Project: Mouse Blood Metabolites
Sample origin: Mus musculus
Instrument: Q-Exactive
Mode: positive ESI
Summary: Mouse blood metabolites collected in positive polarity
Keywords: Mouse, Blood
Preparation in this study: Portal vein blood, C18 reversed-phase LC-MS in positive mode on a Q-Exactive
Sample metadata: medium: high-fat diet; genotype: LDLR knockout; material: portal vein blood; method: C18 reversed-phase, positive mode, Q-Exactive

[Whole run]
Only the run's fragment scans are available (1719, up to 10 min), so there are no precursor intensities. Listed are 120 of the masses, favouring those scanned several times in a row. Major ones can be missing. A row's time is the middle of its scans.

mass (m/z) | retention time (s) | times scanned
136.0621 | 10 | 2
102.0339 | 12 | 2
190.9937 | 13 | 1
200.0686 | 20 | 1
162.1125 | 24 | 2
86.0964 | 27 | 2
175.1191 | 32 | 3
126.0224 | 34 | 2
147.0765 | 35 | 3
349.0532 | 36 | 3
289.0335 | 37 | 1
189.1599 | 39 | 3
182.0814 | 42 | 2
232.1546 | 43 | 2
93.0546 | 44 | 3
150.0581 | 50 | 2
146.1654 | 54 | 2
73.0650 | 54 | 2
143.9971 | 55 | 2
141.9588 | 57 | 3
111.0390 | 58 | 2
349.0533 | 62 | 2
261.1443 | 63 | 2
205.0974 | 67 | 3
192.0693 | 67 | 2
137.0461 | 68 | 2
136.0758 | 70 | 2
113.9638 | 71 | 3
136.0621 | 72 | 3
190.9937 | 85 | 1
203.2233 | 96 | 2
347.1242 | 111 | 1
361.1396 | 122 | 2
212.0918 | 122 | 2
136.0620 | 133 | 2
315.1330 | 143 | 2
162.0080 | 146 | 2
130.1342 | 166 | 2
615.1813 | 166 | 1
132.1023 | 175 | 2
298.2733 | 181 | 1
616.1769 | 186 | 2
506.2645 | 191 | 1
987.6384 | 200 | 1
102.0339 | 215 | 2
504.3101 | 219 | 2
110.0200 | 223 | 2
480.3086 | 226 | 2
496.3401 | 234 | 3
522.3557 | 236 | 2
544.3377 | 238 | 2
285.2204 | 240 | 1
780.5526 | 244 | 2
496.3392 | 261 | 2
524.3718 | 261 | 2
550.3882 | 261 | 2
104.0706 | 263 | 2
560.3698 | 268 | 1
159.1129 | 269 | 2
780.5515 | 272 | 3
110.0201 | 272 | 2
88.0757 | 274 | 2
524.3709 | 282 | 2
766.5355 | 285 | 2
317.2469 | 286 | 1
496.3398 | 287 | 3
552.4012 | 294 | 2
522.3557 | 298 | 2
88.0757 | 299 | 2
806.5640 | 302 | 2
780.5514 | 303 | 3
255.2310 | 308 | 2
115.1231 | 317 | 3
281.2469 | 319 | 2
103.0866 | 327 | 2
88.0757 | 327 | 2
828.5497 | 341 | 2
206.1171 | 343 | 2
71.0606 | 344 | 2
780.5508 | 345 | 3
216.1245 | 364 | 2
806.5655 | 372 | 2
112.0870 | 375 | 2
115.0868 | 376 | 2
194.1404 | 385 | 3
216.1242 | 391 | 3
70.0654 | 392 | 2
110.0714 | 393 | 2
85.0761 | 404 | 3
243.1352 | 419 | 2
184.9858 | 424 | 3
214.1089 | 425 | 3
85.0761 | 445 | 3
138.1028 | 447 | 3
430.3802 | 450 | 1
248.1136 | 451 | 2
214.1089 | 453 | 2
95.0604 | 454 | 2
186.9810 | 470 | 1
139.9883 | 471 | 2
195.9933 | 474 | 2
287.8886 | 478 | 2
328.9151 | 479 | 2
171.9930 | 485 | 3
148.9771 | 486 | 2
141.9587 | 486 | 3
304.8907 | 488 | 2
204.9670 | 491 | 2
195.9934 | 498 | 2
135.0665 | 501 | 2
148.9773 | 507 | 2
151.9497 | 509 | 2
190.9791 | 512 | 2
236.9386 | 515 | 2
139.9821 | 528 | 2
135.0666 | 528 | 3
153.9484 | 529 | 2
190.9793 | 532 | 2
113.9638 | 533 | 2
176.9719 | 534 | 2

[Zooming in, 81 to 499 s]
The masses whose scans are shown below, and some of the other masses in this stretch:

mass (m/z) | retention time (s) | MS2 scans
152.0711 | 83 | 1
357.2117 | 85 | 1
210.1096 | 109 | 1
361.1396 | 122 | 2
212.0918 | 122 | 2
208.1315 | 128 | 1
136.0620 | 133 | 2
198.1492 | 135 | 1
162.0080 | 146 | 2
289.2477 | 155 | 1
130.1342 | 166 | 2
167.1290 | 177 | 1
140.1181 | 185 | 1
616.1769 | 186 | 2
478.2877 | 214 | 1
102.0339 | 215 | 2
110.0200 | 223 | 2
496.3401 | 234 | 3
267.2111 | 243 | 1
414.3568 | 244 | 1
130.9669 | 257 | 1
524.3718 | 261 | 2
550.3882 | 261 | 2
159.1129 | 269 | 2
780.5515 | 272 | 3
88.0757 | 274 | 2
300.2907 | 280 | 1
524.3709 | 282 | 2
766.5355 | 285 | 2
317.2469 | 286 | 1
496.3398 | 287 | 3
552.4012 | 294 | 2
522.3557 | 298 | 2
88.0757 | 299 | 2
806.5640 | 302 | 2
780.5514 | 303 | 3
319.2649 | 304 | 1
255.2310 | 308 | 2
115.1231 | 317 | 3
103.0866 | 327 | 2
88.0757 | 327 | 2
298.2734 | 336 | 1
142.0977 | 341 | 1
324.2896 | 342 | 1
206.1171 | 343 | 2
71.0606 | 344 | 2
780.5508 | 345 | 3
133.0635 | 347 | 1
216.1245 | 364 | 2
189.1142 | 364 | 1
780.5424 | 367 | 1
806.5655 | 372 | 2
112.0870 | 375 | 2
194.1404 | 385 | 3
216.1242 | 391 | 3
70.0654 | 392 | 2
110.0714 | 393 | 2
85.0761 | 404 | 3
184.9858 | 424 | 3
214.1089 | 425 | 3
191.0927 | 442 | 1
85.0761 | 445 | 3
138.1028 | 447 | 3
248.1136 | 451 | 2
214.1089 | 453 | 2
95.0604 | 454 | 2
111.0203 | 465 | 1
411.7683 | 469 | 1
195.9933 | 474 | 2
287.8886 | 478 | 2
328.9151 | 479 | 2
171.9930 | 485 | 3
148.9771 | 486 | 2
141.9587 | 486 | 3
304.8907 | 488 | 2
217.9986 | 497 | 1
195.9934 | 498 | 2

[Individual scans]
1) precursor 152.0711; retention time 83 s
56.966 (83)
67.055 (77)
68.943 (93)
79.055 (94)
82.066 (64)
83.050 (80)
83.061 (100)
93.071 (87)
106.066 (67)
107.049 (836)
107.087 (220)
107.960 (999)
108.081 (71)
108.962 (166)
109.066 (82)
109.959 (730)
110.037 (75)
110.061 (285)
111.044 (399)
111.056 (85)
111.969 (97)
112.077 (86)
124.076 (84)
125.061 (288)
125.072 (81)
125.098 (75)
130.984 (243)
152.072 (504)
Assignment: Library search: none. No confident formula. Losses from the precursor: HCN to 125.061, C2H2O to 110.061, CH3NO to 107.049. Small ions: 124.076 C7H10NO+, 112.077 C6H10NO+, 111.056 C5H7N2O+, 109.066 C7H9O+, 108.081 C7H10N+, 106.066 C7H8N+, 93.071 C7H9+, 83.061 C4H7N2+, 83.050 C5H7O+, 82.066 C5H8N+, 79.055 C6H7+, 67.055 C5H7+.

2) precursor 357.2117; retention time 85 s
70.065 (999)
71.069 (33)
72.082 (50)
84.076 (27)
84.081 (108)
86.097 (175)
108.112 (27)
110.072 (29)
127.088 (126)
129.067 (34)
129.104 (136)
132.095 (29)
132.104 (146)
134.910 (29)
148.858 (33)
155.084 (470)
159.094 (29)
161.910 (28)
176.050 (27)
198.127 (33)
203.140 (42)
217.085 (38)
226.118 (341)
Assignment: Likely formula C16H28N4O5 ([M+H]+, ion C16H29N4O5+).
Peak assignments: 70.065 C4H8N+; 72.082 C4H10N+; 84.081 C5H10N+; 86.097 C5H12N+; 203.140 C9H19N2O3+ loss of C7H10N2O2; 226.118 C10H16N3O3+ loss of C6H13NO2

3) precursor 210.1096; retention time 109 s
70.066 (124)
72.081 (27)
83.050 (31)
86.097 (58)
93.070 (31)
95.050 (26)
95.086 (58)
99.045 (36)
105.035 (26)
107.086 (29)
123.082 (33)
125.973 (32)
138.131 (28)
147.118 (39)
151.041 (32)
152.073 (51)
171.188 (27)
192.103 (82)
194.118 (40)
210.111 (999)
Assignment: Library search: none. No confident formula. Small ions: 147.118 C11H15+, 95.086 C7H11+, 86.097 C5H12N+, 83.050 C5H7O+, 72.081 C4H10N+, 70.066 C4H8N+. Possible markers: 86.097 (leucine or isoleucine immonium), 70.066 (proline immonium).

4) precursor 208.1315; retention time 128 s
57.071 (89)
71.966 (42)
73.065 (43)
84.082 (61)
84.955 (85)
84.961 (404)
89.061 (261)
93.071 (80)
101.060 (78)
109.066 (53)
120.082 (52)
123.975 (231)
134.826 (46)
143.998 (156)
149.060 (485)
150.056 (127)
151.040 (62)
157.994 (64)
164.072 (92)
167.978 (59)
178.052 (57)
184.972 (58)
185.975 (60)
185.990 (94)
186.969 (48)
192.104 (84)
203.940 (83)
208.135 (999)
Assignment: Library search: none. No confident formula. Small ions: 101.060 C5H9O2+, 89.061 C4H9O2+, 84.082 C5H10N+, 73.065 C4H9O+, 57.071 C4H9+. Possible markers: 89.061 (polyethylene glycol unit).

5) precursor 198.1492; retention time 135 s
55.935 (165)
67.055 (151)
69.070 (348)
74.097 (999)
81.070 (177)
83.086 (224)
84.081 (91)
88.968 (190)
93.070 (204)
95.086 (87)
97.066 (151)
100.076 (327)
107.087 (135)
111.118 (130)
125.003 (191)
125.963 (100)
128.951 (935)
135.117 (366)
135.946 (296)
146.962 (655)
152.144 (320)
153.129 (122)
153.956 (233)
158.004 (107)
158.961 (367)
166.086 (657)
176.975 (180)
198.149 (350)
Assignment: Ion formula probably C11H20NO2+. This scan alone may not settle the call. Much of the strong signal is not assigned to this ion.

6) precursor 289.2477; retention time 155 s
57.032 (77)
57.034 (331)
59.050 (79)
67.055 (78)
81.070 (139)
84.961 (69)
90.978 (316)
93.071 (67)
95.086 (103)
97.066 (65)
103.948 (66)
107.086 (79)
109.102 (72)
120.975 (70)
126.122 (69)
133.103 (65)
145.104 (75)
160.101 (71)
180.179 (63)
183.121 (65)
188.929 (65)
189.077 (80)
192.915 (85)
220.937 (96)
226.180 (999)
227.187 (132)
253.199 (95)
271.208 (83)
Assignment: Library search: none. No confident formula. Small ions: 81.070 C6H9+, 67.055 C5H7+, 59.050 C3H7O+, 57.034 C3H5O+.

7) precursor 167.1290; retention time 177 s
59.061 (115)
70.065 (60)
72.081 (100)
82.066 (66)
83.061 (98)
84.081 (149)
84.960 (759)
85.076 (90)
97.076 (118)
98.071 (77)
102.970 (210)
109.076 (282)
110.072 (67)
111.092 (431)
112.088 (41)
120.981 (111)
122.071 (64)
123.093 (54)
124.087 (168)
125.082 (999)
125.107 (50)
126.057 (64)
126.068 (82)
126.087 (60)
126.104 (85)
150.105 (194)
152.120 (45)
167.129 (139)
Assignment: Ion formula probably C8H15N4+.
Peak assignments: 59.061 C2H7N2+ loss of C6H8N2; 70.065 C4H8N+ loss of C4H7N3; 72.081 C4H10N+ loss of C4H5N3; 82.066 C5H8N+ loss of C3H7N3; 83.061 C4H7N2+ loss of C4H8N2; 84.081 C5H10N+ loss of C3H5N3; 85.076 C4H9N2+ loss of C4H6N2; 97.076 C5H9N2+ loss of C3H6N2; 98.071 C4H8N3+ loss of C4H7N; 109.076 C6H9N2+ loss of C2H6N2; 110.072 C5H8N3+ loss of C3H7N; 111.092 C6H11N2+ loss of C2H4N2; 112.088 C5H10N3+ loss of C3H5N; 122.071 C6H8N3+ loss of C2H7N; 124.087 C6H10N3+ loss of C2H5N; 125.082 C5H9N4+ loss of C3H6; 125.107 C7H13N2+ loss of CH2N2; 167.129 C8H15N4+ (precursor)

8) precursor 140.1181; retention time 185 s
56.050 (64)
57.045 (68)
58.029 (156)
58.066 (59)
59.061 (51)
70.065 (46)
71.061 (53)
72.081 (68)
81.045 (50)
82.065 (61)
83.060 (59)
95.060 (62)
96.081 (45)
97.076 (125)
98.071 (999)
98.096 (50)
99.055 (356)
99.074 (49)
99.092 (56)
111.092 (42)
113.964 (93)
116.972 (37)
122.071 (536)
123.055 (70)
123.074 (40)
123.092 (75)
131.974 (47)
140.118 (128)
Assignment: Likely formula C7H13N3 ([M+H]+, ion C7H14N3+).
Peak assignments: 56.050 C3H6N+ loss of C4H8N2; 57.045 C2H5N2+ loss of C5H9N; 58.066 C3H8N+ loss of C4H6N2; 59.061 C2H7N2+ loss of C5H7N; 70.065 C4H8N+ loss of C3H6N2; 71.061 C3H7N2+ loss of C4H7N; 72.081 C4H10N+ loss of C3H4N2; 81.045 C4H5N2+ loss of C3H9N; 82.065 C5H8N+ loss of C2H6N2; 83.060 C4H7N2+ loss of C3H7N; 95.060 C5H7N2+ loss of C2H7N; 96.081 C6H10N+ loss of CH4N2; 97.076 C5H9N2+ loss of C2H5N; 98.071 C4H8N3+ loss of C3H6; 98.096 C6H12N+ loss of CH2N2; 99.092 C5H11N2+ loss of C2H3N; 111.092 C6H11N2+ loss of CH3N; 123.092 C7H11N2+ loss of NH3; 140.118 C7H14N3+ (precursor)

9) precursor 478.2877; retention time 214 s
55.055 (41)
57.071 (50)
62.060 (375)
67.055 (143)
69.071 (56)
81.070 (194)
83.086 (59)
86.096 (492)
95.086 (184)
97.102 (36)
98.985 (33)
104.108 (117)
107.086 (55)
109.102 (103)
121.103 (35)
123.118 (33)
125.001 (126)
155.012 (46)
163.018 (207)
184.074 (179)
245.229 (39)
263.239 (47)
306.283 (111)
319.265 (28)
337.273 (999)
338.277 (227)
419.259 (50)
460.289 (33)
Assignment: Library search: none. No confident formula. Small ions: 109.102 C8H13+, 107.086 C8H11+, 104.108 C5H14NO+, 95.086 C7H11+, 86.096 C5H12N+, 83.086 C6H11+, 81.070 C6H9+, 69.071 C5H9+, 67.055 C5H7+, 62.060 C2H8NO+, 57.071 C4H9+.

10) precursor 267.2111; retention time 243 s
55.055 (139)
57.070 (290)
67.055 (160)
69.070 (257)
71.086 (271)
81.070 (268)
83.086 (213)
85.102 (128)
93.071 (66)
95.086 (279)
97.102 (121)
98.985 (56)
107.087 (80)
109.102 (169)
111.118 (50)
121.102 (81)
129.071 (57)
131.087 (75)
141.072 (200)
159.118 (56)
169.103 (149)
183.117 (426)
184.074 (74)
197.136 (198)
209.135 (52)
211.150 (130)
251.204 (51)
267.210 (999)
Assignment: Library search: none. No confident formula. Small ions: 131.087 C10H11+, 121.102 C9H13+, 111.118 C8H15+, 109.102 C8H13+, 107.087 C8H11+, 97.102 C7H13+, 95.086 C7H11+, 93.071 C7H9+, 85.102 C6H13+, 83.086 C6H11+, 81.070 C6H9+, 71.086 C5H11+, 69.070 C5H9+, 67.055 C5H7+, 57.070 C4H9+, 55.055 C4H7+.

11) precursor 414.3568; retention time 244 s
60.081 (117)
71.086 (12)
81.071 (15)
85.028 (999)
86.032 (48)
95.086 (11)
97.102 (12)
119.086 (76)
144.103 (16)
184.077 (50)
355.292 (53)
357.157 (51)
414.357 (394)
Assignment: The ion is C24H48NO4+. Likely class: Fatty Acyls.
Peak assignments: 60.081 C3H10N+; 85.028 C4H5O2+; 119.086 C9H11+; 414.357 C24H48NO4+ (precursor)

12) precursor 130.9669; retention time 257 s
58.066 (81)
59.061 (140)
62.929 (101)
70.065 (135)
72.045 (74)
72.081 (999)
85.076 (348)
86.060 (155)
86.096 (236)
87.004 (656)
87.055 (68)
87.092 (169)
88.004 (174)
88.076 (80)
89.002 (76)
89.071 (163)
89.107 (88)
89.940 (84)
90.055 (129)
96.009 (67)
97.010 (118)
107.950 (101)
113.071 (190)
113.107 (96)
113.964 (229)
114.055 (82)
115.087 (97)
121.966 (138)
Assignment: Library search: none. No confident formula.

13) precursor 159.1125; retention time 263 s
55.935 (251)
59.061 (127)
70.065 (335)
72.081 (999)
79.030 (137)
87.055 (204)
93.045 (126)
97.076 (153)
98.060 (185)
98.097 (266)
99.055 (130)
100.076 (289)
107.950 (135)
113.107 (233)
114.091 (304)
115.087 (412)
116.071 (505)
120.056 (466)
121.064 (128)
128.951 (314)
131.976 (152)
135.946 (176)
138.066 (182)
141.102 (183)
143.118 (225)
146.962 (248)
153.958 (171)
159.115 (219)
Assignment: Likely formula C7H14N2O2 ([M+H]+, ion C7H15N2O2+).
Chance of each structure for C7H14N2O2 [M+H]+: CC(=O)C(=O)NCCCCN (in silico) 0.15; CC(=N)CCCC(N)C(=O)O (in silico) 0.03; other 0.82
Peak assignments: 59.061 C2H7N2+ loss of C5H8O2; 70.065 C4H8N+ loss of C3H7NO2; 72.081 C4H10N+ loss of C3H5NO2; 79.030 C4H3N2+; 87.055 C3H7N2O+ loss of C4H8O; 93.045 C5H5N2+; 97.076 C5H9N2+ loss of C2H6O2; 98.060 C5H8NO+ loss of C2H7NO; 98.097 C6H12N+ loss of CH3NO2; 99.055 C4H7N2O+ loss of C3H8O; 100.076 C5H10NO+ loss of C2H5NO; 113.107 C6H13N2+ loss of CH2O2; 114.091 C6H12NO+ loss of CH3NO; 115.087 C5H11N2O+ loss of C2H4O; 116.071 C5H10NO2+ loss of C2H5N; 141.102 C7H13N2O+ loss of H2O

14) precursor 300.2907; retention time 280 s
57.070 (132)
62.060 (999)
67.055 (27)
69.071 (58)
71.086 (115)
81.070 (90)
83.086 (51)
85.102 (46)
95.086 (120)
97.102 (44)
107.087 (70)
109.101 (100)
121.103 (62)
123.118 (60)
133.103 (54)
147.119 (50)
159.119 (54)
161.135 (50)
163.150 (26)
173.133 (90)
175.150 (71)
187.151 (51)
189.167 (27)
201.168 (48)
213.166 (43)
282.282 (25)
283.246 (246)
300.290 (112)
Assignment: Lipid: NAE 16:0 (C18H37NO2, [M+H]+). Branching and the place of the chain on the backbone are not determined.
Peak assignments: 57.070 C4H9+; 62.060 C2H8NO+; 69.071 C5H9+; 71.086 C5H11+; 81.070 C6H9+; 83.086 C6H11+; 85.102 C6H13+; 95.086 C7H11+; 97.102 C7H13+; 107.087 C8H11+; 109.101 C8H13+; 300.290 C18H38NO2+ (precursor)

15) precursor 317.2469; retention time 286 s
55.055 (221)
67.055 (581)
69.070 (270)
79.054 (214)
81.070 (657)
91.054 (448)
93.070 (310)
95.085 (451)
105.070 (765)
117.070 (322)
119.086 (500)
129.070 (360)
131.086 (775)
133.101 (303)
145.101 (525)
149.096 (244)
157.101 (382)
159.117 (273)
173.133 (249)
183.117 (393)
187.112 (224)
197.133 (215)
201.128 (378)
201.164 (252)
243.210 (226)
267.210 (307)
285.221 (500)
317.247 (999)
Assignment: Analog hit: FA 20:4;O | [M+H-H2O]+ | delta +14.0157 | +CH2. (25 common, 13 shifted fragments) Ion formula C21H33O2+. Reads as one more CH2 (methylated form or homolog). The formula is firmer than the structure.
Peak assignments: 55.055 C4H7+; 67.055 C5H7+; 69.070 C5H9+; 79.054 C6H7+; 81.070 C6H9+; 91.054 C7H7+; 93.070 C7H9+; 95.085 C7H11+; 105.070 C8H9+; 117.070 C9H9+; 119.086 C9H11+ loss of C12H22O2; 129.070 C10H9+ loss of C11H24O2; 131.086 C10H11+ loss of C11H22O2; 133.101 C10H13+ loss of C11H20O2; 145.101 C11H13+ loss of C10H20O2; 149.096 C10H13O+ loss of C11H20O; 157.101 C12H13+ loss of C9H20O2; 159.117 C12H15+ loss of C9H18O2; 173.133 C13H17+ loss of C8H16O2; 187.112 C13H15O+ loss of C8H18O; 201.128 C14H17O+ loss of C7H16O; 201.164 C15H21+ loss of C6H12O2; 243.210 C18H27+ loss of C3H6O2; 267.210 C20H27+; 285.221 C20H29O+ loss of CH4O; 317.247 C21H33O2+ (precursor)

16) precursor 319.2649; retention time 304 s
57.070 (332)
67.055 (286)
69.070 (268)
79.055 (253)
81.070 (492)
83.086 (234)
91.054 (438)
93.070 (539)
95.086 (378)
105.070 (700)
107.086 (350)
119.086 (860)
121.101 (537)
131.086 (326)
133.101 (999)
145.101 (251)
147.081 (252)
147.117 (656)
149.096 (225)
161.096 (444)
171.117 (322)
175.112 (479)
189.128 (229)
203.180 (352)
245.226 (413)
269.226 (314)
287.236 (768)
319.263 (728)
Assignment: The ion is C21H35O2+.
Peak assignments: 57.070 C4H9+; 67.055 C5H7+; 69.070 C5H9+; 79.055 C6H7+; 81.070 C6H9+; 83.086 C6H11+; 91.054 C7H7+; 93.070 C7H9+; 95.086 C7H11+; 105.070 C8H9+; 107.086 C8H11+; 119.086 C9H11+; 121.101 C9H13+ loss of C12H22O2; 131.086 C10H11+ loss of C11H24O2; 133.101 C10H13+ loss of C11H22O2; 145.101 C11H13+ loss of C10H22O2; 147.081 C10H11O+ loss of C11H24O; 147.117 C11H15+ loss of C10H20O2; 149.096 C10H13O+ loss of C11H22O; 161.096 C11H13O+ loss of C10H22O; 171.117 C13H15+; 175.112 C12H15O+ loss of C9H20O; 189.128 C13H17O+ loss of C8H18O; 203.180 C15H23+ loss of C6H12O2; 245.226 C18H29+ loss of C3H6O2; 269.226 C20H29+; 287.236 C20H31O+ loss of CH4O; 319.263 C21H35O2+ (precursor)

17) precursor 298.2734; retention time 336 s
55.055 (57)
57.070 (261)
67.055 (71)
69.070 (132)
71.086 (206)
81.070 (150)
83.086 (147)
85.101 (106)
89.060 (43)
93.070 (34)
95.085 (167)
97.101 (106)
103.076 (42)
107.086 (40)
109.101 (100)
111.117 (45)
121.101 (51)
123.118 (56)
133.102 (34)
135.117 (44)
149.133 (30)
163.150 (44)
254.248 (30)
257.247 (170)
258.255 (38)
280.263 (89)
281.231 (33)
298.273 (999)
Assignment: The ion is C18H36NO2+.
Peak assignments: 55.055 C4H7+; 57.070 C4H9+; 67.055 C5H7+; 69.070 C5H9+; 71.086 C5H11+; 81.070 C6H9+; 83.086 C6H11+; 85.101 C6H13+; 93.070 C7H9+; 95.085 C7H11+; 97.101 C7H13+; 103.076 C5H11O2+ loss of C13H25N; 107.086 C8H11+; 109.101 C8H13+ loss of C10H23NO2; 111.117 C8H15+ loss of C10H21NO2; 121.101 C9H13+; 133.102 C10H13+; 135.117 C10H15+; 149.133 C11H17+; 254.248 C16H32NO+ loss of C2H4O; 257.247 C16H33O2+ loss of C2H3N; 280.263 C18H34NO+ loss of H2O; 298.273 C18H36NO2+ (precursor)

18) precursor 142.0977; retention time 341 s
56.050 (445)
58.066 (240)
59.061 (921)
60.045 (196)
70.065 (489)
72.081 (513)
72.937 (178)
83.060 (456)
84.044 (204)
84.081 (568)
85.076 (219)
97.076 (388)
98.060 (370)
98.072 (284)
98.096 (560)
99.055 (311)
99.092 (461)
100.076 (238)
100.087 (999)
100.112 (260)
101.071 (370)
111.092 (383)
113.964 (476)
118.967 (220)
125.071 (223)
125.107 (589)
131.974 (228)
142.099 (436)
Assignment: The ion is C6H12N3O+.
Peak assignments: 56.050 C3H6N+ loss of C3H6N2O; 58.066 C3H8N+ loss of C3H4N2O; 59.061 C2H7N2+ loss of C4H5NO; 60.045 C2H6NO+ loss of C4H6N2; 70.065 C4H8N+ loss of C2H4N2O; 72.081 C4H10N+ loss of C2H2N2O; 83.060 C4H7N2+ loss of C2H5NO; 84.044 C4H6NO+ loss of C2H6N2; 84.081 C5H10N+ loss of CH2N2O; 85.076 C4H9N2+ loss of C2H3NO; 97.076 C5H9N2+ loss of CH3NO; 98.060 C5H8NO+ loss of CH4N2; 98.072 C4H8N3+ loss of C2H4O; 99.055 C4H7N2O+ loss of C2H5N; 99.092 C5H11N2+ loss of HNCO; 100.076 C5H10NO+ loss of CH2N2; 100.087 C4H10N3+ loss of C2H2O; 101.071 C4H9N2O+ loss of C2H3N; 125.071 C6H9N2O+ loss of NH3

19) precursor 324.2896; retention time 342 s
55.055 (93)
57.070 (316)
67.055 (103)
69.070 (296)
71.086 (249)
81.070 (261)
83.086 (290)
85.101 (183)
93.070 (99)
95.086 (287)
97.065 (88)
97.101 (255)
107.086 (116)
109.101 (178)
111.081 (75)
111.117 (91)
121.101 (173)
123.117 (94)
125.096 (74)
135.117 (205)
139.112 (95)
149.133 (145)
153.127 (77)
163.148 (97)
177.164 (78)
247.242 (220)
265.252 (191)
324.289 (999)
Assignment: The ion is C20H38NO2+.
Peak assignments: 55.055 C4H7+; 57.070 C4H9+; 67.055 C5H7+; 69.070 C5H9+; 71.086 C5H11+; 81.070 C6H9+; 83.086 C6H11+; 85.101 C6H13+; 93.070 C7H9+; 95.086 C7H11+; 97.065 C6H9O+; 97.101 C7H13+; 107.086 C8H11+; 109.101 C8H13+; 111.081 C7H11O+; 111.117 C8H15+; 121.101 C9H13+; 123.117 C9H15+; 125.096 C8H13O+ loss of C12H25NO; 135.117 C10H15+ loss of C10H23NO2; 139.112 C9H15O+ loss of C11H23NO; 149.133 C11H17+ loss of C9H21NO2; 153.127 C10H17O+ loss of C10H21NO; 163.148 C12H19+ loss of C8H19NO2; 177.164 C13H21+ loss of C7H17NO2; 247.242 C18H31+ loss of C2H7NO2; 265.252 C18H33O+ loss of C2H5NO; 324.289 C20H38NO2+ (precursor)

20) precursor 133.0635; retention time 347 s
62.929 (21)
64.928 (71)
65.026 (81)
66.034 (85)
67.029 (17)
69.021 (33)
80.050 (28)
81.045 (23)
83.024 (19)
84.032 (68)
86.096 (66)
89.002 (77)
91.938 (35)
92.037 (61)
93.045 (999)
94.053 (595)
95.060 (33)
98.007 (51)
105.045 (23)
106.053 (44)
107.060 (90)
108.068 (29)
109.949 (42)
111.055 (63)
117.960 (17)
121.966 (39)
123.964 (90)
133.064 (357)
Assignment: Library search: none. No confident formula. Small ions: 86.096 C5H12N+, 66.034 C4H4N+.

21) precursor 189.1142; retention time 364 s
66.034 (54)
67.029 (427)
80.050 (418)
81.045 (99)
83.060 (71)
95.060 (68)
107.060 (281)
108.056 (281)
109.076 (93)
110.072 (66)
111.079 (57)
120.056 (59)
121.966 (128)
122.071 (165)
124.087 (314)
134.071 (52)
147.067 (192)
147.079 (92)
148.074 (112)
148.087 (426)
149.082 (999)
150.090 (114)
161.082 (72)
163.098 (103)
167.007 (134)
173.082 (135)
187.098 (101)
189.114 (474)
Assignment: Ion formula probably C10H13N4+. This spectrum alone may not be enough to confirm it.
Peak assignments: 66.034 C4H4N+ loss of C6H9N3; 67.029 C3H3N2+ loss of C7H10N2; 80.050 C5H6N+ loss of C5H7N3; 81.045 C4H5N2+ loss of C6H8N2; 83.060 C4H7N2+ loss of C6H6N2; 95.060 C5H7N2+ loss of C5H6N2; 107.060 C6H7N2+ loss of C4H6N2; 108.056 C5H6N3+ loss of C5H7N; 109.076 C6H9N2+ loss of C4H4N2; 110.072 C5H8N3+ loss of C5H5N; 120.056 C6H6N3+ loss of C4H7N; 122.071 C6H8N3+ loss of C4H5N; 124.087 C6H10N3+ loss of C4H3N; 134.071 C7H8N3+ loss of C3H5N; 147.067 C7H7N4+ loss of C3H6; 148.074 C7H8N4+•; 148.087 C8H10N3+ loss of C2H3N; 149.082 C7H9N4+ loss of C3H4; 150.090 C7H10N4+•; 161.082 C8H9N4+ loss of C2H4; 163.098 C8H11N4+ loss of C2H2; 173.082 C9H9N4+ loss of CH4; 189.114 C10H13N4+ (precursor)

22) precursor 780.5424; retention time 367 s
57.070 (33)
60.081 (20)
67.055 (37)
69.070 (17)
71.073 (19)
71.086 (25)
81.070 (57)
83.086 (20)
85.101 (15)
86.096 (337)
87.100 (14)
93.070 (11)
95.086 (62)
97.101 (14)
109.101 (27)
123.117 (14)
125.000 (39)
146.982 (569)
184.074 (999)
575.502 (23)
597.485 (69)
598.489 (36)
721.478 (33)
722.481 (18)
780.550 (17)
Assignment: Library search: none. No confident formula. Small ions: 95.086 C7H11+, 86.096 C5H12N+, 81.070 C6H9+.

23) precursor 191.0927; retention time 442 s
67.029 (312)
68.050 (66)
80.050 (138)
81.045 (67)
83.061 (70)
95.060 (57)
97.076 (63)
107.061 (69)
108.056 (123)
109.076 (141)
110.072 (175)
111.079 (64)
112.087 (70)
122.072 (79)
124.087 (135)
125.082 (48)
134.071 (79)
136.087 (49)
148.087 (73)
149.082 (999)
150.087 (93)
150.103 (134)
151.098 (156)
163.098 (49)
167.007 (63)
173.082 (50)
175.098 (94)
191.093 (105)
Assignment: Likely formula C9H10N4O ([M+H]+, ion C9H11N4O+).
Peak assignments: 67.029 C3H3N2+ loss of C6H8N2O; 68.050 C4H6N+ loss of C5H5N3O; 80.050 C5H6N+ loss of C4H5N3O; 81.045 C4H5N2+ loss of C5H6N2O; 83.061 C4H7N2+ loss of C5H4N2O; 95.060 C5H7N2+ loss of C4H4N2O; 97.076 C5H9N2+ loss of C4H2N2O; 107.061 C6H7N2+ loss of C3H4N2O; 108.056 C5H6N3+ loss of C4H5NO; 109.076 C6H9N2+ loss of C3H2N2O; 110.072 C5H8N3+ loss of C4H3NO; 122.072 C6H8N3+ loss of C3H3NO; 124.087 C6H10N3+ loss of C3HNO; 125.082 C5H9N4+ loss of C4H2O; 134.071 C7H8N3+ loss of C2H3NO; 136.087 C7H10N3+ loss of C2HNO; 148.087 C8H10N3+ loss of HNCO; 149.082 C7H9N4+ loss of C2H2O; 163.098 C8H11N4+ loss of CO; 173.082 C9H9N4+ loss of H2O; 191.093 C9H11N4O+ (precursor)

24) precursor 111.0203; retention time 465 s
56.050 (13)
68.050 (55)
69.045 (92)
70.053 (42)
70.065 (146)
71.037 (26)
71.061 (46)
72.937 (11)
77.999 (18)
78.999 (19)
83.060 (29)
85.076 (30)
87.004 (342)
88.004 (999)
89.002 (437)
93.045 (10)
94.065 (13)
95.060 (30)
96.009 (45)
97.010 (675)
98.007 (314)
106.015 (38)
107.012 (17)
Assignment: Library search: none. No confident formula.

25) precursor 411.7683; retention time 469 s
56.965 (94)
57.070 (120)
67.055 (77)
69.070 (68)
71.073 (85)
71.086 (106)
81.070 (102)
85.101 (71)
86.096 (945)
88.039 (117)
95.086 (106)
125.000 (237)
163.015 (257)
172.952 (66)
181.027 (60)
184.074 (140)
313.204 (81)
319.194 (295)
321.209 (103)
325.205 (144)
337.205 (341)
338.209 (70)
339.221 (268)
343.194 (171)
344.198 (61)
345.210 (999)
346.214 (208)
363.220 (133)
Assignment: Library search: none. No confident formula. Small ions: 95.086 C7H11+, 88.039 C3H6NO2+, 86.096 C5H12N+, 85.101 C6H13+, 81.070 C6H9+, 71.086 C5H11+, 69.070 C5H9+, 67.055 C5H7+, 57.070 C4H9+.

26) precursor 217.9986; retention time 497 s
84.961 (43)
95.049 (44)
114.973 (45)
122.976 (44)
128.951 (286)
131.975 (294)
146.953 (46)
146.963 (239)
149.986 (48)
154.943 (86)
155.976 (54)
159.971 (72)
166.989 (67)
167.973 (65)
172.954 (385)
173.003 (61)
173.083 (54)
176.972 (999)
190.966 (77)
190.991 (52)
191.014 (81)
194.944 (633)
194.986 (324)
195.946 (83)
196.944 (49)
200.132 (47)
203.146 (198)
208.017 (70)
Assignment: Reads as inorganic or metal-containing ion.

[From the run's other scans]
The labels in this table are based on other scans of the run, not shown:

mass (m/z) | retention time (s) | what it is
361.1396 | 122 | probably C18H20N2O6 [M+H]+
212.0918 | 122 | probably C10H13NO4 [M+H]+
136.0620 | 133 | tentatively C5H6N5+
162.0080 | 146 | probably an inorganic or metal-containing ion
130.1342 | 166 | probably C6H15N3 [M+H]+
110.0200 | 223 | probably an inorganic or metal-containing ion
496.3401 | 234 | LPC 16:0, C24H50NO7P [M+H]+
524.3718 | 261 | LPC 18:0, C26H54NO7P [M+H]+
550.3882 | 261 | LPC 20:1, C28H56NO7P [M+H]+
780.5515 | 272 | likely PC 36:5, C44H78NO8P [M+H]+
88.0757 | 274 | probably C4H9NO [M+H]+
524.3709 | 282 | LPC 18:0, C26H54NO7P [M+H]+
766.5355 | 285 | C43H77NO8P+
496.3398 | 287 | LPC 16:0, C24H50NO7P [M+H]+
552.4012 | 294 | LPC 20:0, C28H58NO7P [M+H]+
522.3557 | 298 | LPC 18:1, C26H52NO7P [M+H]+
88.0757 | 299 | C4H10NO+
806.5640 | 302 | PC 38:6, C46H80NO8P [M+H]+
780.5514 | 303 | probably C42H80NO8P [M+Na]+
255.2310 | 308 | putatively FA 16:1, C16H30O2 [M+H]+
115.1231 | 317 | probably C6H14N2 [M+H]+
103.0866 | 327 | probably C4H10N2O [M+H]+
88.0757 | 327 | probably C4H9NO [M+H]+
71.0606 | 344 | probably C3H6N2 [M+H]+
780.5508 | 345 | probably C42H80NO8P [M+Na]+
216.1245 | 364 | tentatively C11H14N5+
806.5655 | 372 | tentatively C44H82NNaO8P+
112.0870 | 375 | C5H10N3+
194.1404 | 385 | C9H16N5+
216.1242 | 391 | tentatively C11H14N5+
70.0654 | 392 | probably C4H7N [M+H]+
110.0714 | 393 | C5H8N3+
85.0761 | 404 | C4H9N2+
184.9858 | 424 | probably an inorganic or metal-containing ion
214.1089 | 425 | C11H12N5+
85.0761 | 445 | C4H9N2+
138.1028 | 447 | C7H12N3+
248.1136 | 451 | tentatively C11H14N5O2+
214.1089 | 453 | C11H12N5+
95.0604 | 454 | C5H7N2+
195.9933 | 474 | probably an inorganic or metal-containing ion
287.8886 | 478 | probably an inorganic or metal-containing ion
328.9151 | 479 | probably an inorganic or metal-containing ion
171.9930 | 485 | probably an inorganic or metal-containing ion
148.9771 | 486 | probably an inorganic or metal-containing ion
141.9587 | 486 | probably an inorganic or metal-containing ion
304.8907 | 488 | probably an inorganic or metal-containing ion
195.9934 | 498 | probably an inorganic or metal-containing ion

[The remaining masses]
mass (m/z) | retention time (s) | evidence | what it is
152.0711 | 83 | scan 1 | not assigned
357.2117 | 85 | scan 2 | probably C16H28N4O5 [M+H]+
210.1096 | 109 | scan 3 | not assigned
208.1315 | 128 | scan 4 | not assigned
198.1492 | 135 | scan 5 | tentatively C11H20NO2+ (the spectrum may be mixed)
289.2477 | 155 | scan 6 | not assigned
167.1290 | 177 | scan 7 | tentatively C8H15N4+
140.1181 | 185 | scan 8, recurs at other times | probably C7H13N3 [M+H]+ (perhaps background, or a peak's tail)
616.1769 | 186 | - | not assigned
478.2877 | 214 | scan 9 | not assigned
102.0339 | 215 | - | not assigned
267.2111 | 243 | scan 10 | not assigned
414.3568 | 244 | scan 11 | C24H48NO4+
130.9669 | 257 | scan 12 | not assigned
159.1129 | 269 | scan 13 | probably C7H14N2O2 [M+H]+
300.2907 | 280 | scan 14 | NAE 16:0, C18H37NO2 [M+H]+
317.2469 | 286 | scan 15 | C21H33O2+
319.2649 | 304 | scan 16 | C21H35O2+
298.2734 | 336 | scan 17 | C18H36NO2+
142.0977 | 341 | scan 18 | C6H12N3O+
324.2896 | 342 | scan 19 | C20H38NO2+
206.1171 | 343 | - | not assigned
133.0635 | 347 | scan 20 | not assigned
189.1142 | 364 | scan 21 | tentatively C10H13N4+
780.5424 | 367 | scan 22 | not assigned
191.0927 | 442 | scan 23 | probably C9H10N4O [M+H]+
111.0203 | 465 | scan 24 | not assigned
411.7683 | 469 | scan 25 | not assigned
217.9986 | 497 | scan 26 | probably an inorganic or metal-containing ion